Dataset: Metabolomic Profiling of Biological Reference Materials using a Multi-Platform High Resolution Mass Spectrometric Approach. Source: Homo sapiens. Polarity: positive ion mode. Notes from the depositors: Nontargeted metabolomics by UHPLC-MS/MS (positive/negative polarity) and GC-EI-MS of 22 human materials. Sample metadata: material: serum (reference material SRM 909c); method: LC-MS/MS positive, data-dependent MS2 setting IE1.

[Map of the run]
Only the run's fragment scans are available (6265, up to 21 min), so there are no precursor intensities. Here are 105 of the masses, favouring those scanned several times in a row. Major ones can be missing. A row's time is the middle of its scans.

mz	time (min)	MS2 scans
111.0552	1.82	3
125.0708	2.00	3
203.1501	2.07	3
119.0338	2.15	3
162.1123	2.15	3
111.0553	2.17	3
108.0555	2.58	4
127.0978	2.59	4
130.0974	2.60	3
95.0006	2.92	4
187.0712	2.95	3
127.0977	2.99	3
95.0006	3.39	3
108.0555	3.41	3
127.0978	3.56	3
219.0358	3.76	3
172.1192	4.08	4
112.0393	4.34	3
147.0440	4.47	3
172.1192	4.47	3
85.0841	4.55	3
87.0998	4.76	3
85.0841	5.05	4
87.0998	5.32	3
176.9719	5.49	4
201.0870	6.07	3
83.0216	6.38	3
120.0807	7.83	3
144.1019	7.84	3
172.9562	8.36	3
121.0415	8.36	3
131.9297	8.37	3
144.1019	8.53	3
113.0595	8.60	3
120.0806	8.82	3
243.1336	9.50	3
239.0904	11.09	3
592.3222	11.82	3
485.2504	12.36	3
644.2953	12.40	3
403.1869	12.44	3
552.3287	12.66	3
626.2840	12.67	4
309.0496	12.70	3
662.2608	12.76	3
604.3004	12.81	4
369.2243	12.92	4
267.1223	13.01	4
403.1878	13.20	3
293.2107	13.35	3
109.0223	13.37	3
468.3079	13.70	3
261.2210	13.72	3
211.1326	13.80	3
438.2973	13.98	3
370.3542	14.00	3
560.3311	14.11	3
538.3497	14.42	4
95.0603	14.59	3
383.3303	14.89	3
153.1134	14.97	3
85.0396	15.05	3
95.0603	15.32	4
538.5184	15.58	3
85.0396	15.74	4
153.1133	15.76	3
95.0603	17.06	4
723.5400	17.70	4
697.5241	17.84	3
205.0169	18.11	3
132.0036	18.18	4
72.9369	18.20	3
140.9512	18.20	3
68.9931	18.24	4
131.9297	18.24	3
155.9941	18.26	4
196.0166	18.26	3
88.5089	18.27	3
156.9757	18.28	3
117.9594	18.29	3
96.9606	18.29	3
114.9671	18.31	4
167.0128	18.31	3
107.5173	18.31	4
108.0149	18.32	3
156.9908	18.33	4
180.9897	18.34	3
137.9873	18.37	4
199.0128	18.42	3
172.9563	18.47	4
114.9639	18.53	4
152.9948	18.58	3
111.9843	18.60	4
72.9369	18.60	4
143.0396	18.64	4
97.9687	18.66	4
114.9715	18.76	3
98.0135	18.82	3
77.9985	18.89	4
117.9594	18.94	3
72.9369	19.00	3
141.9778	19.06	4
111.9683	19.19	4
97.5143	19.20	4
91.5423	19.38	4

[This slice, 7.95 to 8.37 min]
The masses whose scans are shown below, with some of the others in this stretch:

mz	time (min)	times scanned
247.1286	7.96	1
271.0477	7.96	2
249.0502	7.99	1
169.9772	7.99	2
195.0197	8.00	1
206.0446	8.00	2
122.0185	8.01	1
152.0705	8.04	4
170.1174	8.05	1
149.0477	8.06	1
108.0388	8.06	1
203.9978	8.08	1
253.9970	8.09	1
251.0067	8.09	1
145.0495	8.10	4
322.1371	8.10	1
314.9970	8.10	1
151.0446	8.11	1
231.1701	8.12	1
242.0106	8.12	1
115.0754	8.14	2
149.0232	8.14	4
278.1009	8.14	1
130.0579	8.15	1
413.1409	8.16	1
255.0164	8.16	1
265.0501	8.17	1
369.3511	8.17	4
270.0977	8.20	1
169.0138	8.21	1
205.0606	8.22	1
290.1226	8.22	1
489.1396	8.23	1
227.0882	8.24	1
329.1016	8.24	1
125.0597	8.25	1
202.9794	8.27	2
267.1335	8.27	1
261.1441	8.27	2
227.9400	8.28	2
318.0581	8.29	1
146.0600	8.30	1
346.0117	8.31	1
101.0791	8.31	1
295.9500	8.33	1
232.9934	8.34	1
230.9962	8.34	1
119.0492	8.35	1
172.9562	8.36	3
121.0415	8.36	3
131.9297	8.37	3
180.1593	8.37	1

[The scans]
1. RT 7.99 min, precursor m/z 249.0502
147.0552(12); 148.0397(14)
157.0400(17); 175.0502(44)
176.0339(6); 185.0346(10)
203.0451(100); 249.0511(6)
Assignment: C11H9N2O5+; most likely C11H8N2O5 as [M+H]+. No structure assigned. Estimated probability 0.97.
Assigned peaks:
249.0511 C11H9N2O5+ (precursor)
203.0451 C10H7N2O3+ (CH2O2 lost)
176.0339 C9H6NO3+ (C2H3NO2 lost)
175.0502 C9H7N2O2+ (C2H2O3 lost)
157.0400 C9H5N2O+ (C2H4O4 lost)
148.0397 C8H6NO2+
147.0552 C8H7N2O+

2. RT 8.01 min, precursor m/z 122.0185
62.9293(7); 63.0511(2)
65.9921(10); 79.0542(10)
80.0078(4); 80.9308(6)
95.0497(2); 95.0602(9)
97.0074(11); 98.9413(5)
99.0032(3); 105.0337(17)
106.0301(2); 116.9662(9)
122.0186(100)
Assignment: Losses from the precursor: C2H2O to 80.0078. No confident formula. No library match.

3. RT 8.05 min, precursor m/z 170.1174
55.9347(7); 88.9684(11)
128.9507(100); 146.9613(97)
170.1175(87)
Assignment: The ion is C9H16NO2+. This scan alone may not settle the call. Some main peaks are unassigned, so the spectrum may be mixed.

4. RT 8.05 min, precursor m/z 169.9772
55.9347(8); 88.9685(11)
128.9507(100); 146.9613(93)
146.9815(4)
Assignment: Likely inorganic or metal-containing ion. Estimated probability 0.80.

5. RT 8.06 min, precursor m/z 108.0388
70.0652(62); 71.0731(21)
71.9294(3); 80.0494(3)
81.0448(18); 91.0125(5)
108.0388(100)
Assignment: No confident formula. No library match.

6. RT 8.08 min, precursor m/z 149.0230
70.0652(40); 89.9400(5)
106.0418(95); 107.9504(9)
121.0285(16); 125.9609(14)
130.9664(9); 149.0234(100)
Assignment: Losses from the precursor: CO to 121.0285. Fragments with one fitting formula: 70.0652 C4H8N+. No confident formula. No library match.

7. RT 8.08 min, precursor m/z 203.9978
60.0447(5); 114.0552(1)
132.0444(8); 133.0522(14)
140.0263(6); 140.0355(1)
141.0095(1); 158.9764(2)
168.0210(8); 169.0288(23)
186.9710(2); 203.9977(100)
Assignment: The ion is C8H8Cl2NO+. Estimated probability 1.00.
Assigned peaks:
203.9977 C8H8Cl2NO+ (precursor)
186.9710 C8H5Cl2O+ (NH3 lost)
169.0288 C8H8ClNO+•
168.0210 C8H7ClNO+ (HCl lost)
158.9764 C7H5Cl2+ (CH3NO lost)
141.0095 C7H6ClO+ (CH2ClN lost)
140.0263 C7H7ClN+ (CHClO lost)
60.0447 C2H6NO+
Chance of each structure for C8H9Cl2NO2 [M+H-H2O]+:
NCC(O)c1cc(Cl)c(O)c(Cl)c1 (in silico) 15%
4-(2-amino-1-hydroxyethyl)-3,5-dichlorophenol, NCC(O)c1c(Cl)cc(O)cc1Cl 7%
other 78%

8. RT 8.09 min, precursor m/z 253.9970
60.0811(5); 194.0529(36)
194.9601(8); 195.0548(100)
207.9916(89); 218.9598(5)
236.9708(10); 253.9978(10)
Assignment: Losses from the precursor: NH3 to 236.9708, CH2O2 to 207.9916. No confident formula. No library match.

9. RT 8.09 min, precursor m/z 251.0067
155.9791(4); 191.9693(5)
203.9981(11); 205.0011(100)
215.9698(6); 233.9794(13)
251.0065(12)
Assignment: Losses from the precursor: NH3 to 233.9794, CH2O2 to 205.0011. Ranked ion formulas (unconfirmed): C6H8N2O7P+ 0.62. Top candidate: [M+H]+ of C6H7N2O7P. Under C6H8N2O7P+: assigned product ions: 233.9794 C6H5NO7P+, 205.0011 C5H6N2O5P+, 191.9693 C4H3NO6P+. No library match.

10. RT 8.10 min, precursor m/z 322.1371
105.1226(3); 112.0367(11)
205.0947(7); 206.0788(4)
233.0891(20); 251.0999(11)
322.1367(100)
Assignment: Best ion formula, uncertain: C13H21N3NaO5+. Estimated probability 0.81.
Assigned peaks:
322.1367 C13H21N3NaO5+ (precursor)
251.0999 C10H16N2NaO4+ (C3H5NO lost)
233.0891 C10H14N2NaO3+ (C3H7NO2 lost)
206.0788 C9H13NNaO3+
205.0947 C9H14N2NaO2+
112.0367 C3H7NNaO2+

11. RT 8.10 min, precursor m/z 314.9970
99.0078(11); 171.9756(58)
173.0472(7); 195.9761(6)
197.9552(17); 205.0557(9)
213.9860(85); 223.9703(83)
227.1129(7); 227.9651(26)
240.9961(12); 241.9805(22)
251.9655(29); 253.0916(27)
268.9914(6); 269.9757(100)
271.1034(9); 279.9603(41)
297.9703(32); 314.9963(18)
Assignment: C11H12BrN2O4+; most likely C11H11BrN2O4 as [M+H]+. No structure assigned. Estimated probability 0.97.
Assigned peaks:
314.9963 C11H12BrN2O4+ (precursor)
297.9703 C11H9BrNO4+ (NH3 lost)
279.9603 C11H7BrNO3+ (H2O + NH3 lost)
269.9757 C10H9BrNO3+ (CH3NO lost)
268.9914 C10H10BrN2O2+ (CH2O2 lost)
251.9655 C10H7BrNO2+ (CH5NO2 lost)
241.9805 C9H9BrNO2+ (C2H3NO2 lost)
240.9961 C9H10BrN2O+ (C2H2O3 lost)
227.9651 C8H7BrNO2+ (C3H5NO2 lost)
223.9703 C9H7BrNO+ (C2H5NO3 lost)
213.9860 C8H9BrNO+
197.9552 C7H5BrNO+
195.9761 C8H7BrN+
171.9756 C6H7BrN+
99.0078 C4H3O3+
Chance of each structure for C11H11BrN2O4 [M+H]+:
NC(CC(=O)c1ccc(Br)cc1NC=O)C(=O)O (in silico) 12%
NC(CC(=O)c1cc(Br)ccc1NC=O)C(=O)O (in silico) 3%
other 85%

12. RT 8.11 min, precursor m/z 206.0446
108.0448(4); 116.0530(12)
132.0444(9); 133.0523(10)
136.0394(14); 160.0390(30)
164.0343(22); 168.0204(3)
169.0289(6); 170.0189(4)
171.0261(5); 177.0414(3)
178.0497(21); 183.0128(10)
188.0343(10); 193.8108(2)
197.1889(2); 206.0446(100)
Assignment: C10H8NO4+; most likely C10H7NO4 as [M+H]+. No structure assigned. Estimated probability 0.95.
Assigned peaks:
206.0446 C10H8NO4+ (precursor)
188.0343 C10H6NO3+ (H2O lost)
178.0497 C9H8NO3+ (CO lost)
177.0414 C9H7NO3+•
164.0343 C8H6NO3+ (C2H2O lost)
160.0390 C9H6NO2+ (CH2O2 lost)
136.0394 C7H6NO2+ (C3H2O2 lost)
133.0523 C8H7NO+•
132.0444 C8H6NO+ (C2H2O3 lost)
108.0448 C6H6NO+ (C4H2O3 lost)

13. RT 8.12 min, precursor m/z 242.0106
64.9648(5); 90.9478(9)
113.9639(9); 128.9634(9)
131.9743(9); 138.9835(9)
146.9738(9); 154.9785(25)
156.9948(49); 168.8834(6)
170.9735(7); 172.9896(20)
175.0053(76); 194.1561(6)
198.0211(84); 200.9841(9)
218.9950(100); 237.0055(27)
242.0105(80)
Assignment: Likely iron adduct ion: FeC8H12NO4+. Estimated probability 0.91.

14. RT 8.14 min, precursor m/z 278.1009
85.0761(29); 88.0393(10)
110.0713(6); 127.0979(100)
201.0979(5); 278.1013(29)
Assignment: Fragments with one fitting formula: 127.0979 C5H11N4+, 110.0713 C5H8N3+, 88.0393 C3H6NO2+, 85.0761 C4H9N2+. No confident formula. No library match.

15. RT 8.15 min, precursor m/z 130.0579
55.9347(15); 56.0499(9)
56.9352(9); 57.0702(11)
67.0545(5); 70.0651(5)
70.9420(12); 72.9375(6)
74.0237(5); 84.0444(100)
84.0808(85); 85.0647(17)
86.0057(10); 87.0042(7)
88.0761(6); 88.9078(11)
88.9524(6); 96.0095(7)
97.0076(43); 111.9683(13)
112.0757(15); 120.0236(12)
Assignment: Fragments with one fitting formula: 84.0808 C5H10N+, 57.0702 C4H9+, 56.0499 C3H6N+. No confident formula. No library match.

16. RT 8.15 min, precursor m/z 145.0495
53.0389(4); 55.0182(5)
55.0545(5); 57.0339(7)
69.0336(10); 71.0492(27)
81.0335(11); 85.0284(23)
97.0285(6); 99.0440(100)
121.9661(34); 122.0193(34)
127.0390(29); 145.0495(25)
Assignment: The ion is C6H9O4+. Estimated probability 1.00.
Assigned peaks:
145.0495 C6H9O4+ (precursor)
127.0390 C6H7O3+ (H2O lost)
99.0440 C5H7O2+ (CH2O2 lost)
97.0285 C5H5O2+ (CH4O2 lost)
85.0284 C4H5O2+ (C2H4O2 lost)
81.0335 C5H5O+ (CH2O2 + H2O lost)
71.0492 C4H7O+ (C2H2O3 lost)
69.0336 C4H5O+ (C2H4O3 lost)
57.0339 C3H5O+ (C3H4O3 lost)
55.0545 C4H7+ (C2H2O4 lost)
55.0182 C3H3O+ (C3H6O3 lost)
53.0389 C4H5+ (C2H4O4 lost)

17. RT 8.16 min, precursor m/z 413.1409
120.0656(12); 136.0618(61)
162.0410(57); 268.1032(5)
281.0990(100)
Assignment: [M+H]+ of C15H20N6O8. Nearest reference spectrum N6-Threonylcarbamoyladenosine, OCC1OC(n2cnc3c(NC(=O)NC(C(=O)O)C(C)O)ncnc32)C(O)C1O; the fit is partial, so an isomer is as likely. Compound class: Purine nucleosides.
Assigned peaks:
281.0990 C10H13N6O4+
162.0410 C6H4N5O+
136.0618 C5H6N5+
120.0656 C4H10NO3+

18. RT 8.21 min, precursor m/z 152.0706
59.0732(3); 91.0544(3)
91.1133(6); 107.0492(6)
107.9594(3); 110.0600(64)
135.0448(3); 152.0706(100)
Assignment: C8H10NO2+; most likely C8H9NO2 as [M+H]+. No structure assigned. Estimated probability 0.94.
Assigned peaks:
152.0706 C8H10NO2+ (precursor)
135.0448 C8H7O2+ (NH3 lost)
110.0600 C6H8NO+ (C2H2O lost)
107.0492 C7H7O+ (CH3NO lost)
91.0544 C7H7+ (CH3NO2 lost)
Chance of each structure for C8H9NO2 [M+H]+:
Acetaminophen, CC(=O)Nc1ccc(O)cc1 13%
other 87%

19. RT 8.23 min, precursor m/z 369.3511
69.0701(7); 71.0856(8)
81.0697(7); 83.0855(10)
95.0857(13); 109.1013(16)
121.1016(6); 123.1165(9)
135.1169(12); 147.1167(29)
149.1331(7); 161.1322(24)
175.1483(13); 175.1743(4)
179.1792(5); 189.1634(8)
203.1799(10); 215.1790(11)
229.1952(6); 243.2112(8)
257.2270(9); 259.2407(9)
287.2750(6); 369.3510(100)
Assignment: The ion is C27H45+. Estimated probability 1.00. Likely class: Steroids and steroid derivatives.
Assigned peaks:
369.3510 C27H45+ (precursor)
257.2270 C19H29+
243.2112 C18H27+
229.1952 C17H25+
215.1790 C16H23+
203.1799 C15H23+
189.1634 C14H21+
179.1792 C13H23+
175.1483 C13H19+
161.1322 C12H17+
149.1331 C11H17+
147.1167 C11H15+
135.1169 C10H15+
123.1165 C9H15+
121.1016 C9H13+
109.1013 C8H13+
95.0857 C7H11+
83.0855 C6H11+
81.0697 C6H9+
71.0856 C5H11+
69.0701 C5H9+

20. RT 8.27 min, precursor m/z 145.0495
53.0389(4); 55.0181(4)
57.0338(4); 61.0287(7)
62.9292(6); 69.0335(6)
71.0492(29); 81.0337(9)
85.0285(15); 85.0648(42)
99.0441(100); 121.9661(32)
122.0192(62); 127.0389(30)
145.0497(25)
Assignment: The ion is C6H9O4+. Estimated probability 1.00.
Assigned peaks:
145.0497 C6H9O4+ (precursor)
127.0389 C6H7O3+ (H2O lost)
99.0441 C5H7O2+ (CH2O2 lost)
85.0285 C4H5O2+ (C2H4O2 lost)
81.0337 C5H5O+ (CH2O2 + H2O lost)
71.0492 C4H7O+ (C2H2O3 lost)
69.0335 C4H5O+ (C2H4O3 lost)
61.0287 C2H5O2+ (C4H4O2 lost)
57.0338 C3H5O+ (C3H4O3 lost)
55.0181 C3H3O+ (C3H6O3 lost)
53.0389 C4H5+ (C2H4O4 lost)

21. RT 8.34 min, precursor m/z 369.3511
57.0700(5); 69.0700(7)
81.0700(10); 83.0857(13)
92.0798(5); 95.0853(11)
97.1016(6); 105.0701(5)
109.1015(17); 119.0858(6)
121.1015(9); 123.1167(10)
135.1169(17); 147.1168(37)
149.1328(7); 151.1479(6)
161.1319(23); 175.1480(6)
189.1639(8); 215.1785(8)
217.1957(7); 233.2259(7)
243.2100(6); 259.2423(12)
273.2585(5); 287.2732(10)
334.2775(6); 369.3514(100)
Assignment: The ion is C27H45+. Estimated probability 1.00. Likely class: Steroids and steroid derivatives.
Assigned peaks:
369.3514 C27H45+ (precursor)
287.2732 C21H35+ (C6H10 lost)
273.2585 C20H33+ (C7H12 lost)
259.2423 C19H31+
243.2100 C18H27+
233.2259 C17H29+
217.1957 C16H25+
215.1785 C16H23+
189.1639 C14H21+
175.1480 C13H19+
161.1319 C12H17+
151.1479 C11H19+
149.1328 C11H17+
147.1168 C11H15+
135.1169 C10H15+
123.1167 C9H15+
121.1015 C9H13+
119.0858 C9H11+
109.1015 C8H13+
105.0701 C8H9+
97.1016 C7H13+
95.0853 C7H11+
83.0857 C6H11+
81.0700 C6H9+
69.0700 C5H9+
57.0700 C4H9+

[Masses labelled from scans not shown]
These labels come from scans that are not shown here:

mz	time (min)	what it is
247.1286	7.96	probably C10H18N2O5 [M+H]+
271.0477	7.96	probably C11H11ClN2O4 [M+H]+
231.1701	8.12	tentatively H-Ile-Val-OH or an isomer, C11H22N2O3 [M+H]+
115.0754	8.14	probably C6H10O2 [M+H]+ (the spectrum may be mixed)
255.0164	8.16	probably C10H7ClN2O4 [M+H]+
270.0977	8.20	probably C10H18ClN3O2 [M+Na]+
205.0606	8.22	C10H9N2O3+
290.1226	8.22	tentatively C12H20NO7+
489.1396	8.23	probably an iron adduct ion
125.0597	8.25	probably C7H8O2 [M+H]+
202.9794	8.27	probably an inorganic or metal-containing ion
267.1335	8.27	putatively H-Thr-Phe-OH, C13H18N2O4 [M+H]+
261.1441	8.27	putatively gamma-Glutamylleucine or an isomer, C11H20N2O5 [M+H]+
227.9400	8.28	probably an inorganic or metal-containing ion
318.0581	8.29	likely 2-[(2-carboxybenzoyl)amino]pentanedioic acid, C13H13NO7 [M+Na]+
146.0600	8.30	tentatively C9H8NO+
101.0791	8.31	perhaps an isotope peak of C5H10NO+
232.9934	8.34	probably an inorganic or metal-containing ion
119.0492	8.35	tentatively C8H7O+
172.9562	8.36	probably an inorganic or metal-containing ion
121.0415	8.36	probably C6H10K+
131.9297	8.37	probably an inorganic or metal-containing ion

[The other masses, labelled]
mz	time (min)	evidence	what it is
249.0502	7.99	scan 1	probably C11H8N2O5 [M+H]+
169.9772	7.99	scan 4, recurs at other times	probably an inorganic or metal-containing ion (perhaps background, or a peak's tail)
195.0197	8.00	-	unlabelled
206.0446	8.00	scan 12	probably C10H7NO4 [M+H]+
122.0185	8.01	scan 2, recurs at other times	unlabelled (perhaps background, or a peak's tail)
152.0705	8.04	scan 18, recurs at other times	probably C8H9NO2 [M+H]+ (perhaps background, or a peak's tail)
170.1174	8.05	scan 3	probably C9H16NO2+ (the spectrum may be mixed)
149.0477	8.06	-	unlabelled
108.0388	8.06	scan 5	unlabelled
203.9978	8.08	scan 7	C8H8Cl2NO+
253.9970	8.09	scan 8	unlabelled
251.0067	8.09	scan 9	unlabelled
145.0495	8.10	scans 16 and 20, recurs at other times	C6H9O4+ (perhaps background, or a peak's tail)
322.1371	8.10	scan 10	tentatively C13H21N3NaO5+
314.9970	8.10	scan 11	probably C11H11BrN2O4 [M+H]+
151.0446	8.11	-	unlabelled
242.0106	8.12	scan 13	probably an iron adduct ion
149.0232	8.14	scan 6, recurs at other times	unlabelled (perhaps background, or a peak's tail)
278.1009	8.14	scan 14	unlabelled
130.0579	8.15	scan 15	unlabelled
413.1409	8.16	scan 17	tentatively N6-Threonylcarbamoyladenosine or an isomer, C15H20N6O8 [M+H]+
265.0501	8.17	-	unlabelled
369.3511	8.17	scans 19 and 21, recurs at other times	C27H45+ (perhaps background, or a peak's tail)
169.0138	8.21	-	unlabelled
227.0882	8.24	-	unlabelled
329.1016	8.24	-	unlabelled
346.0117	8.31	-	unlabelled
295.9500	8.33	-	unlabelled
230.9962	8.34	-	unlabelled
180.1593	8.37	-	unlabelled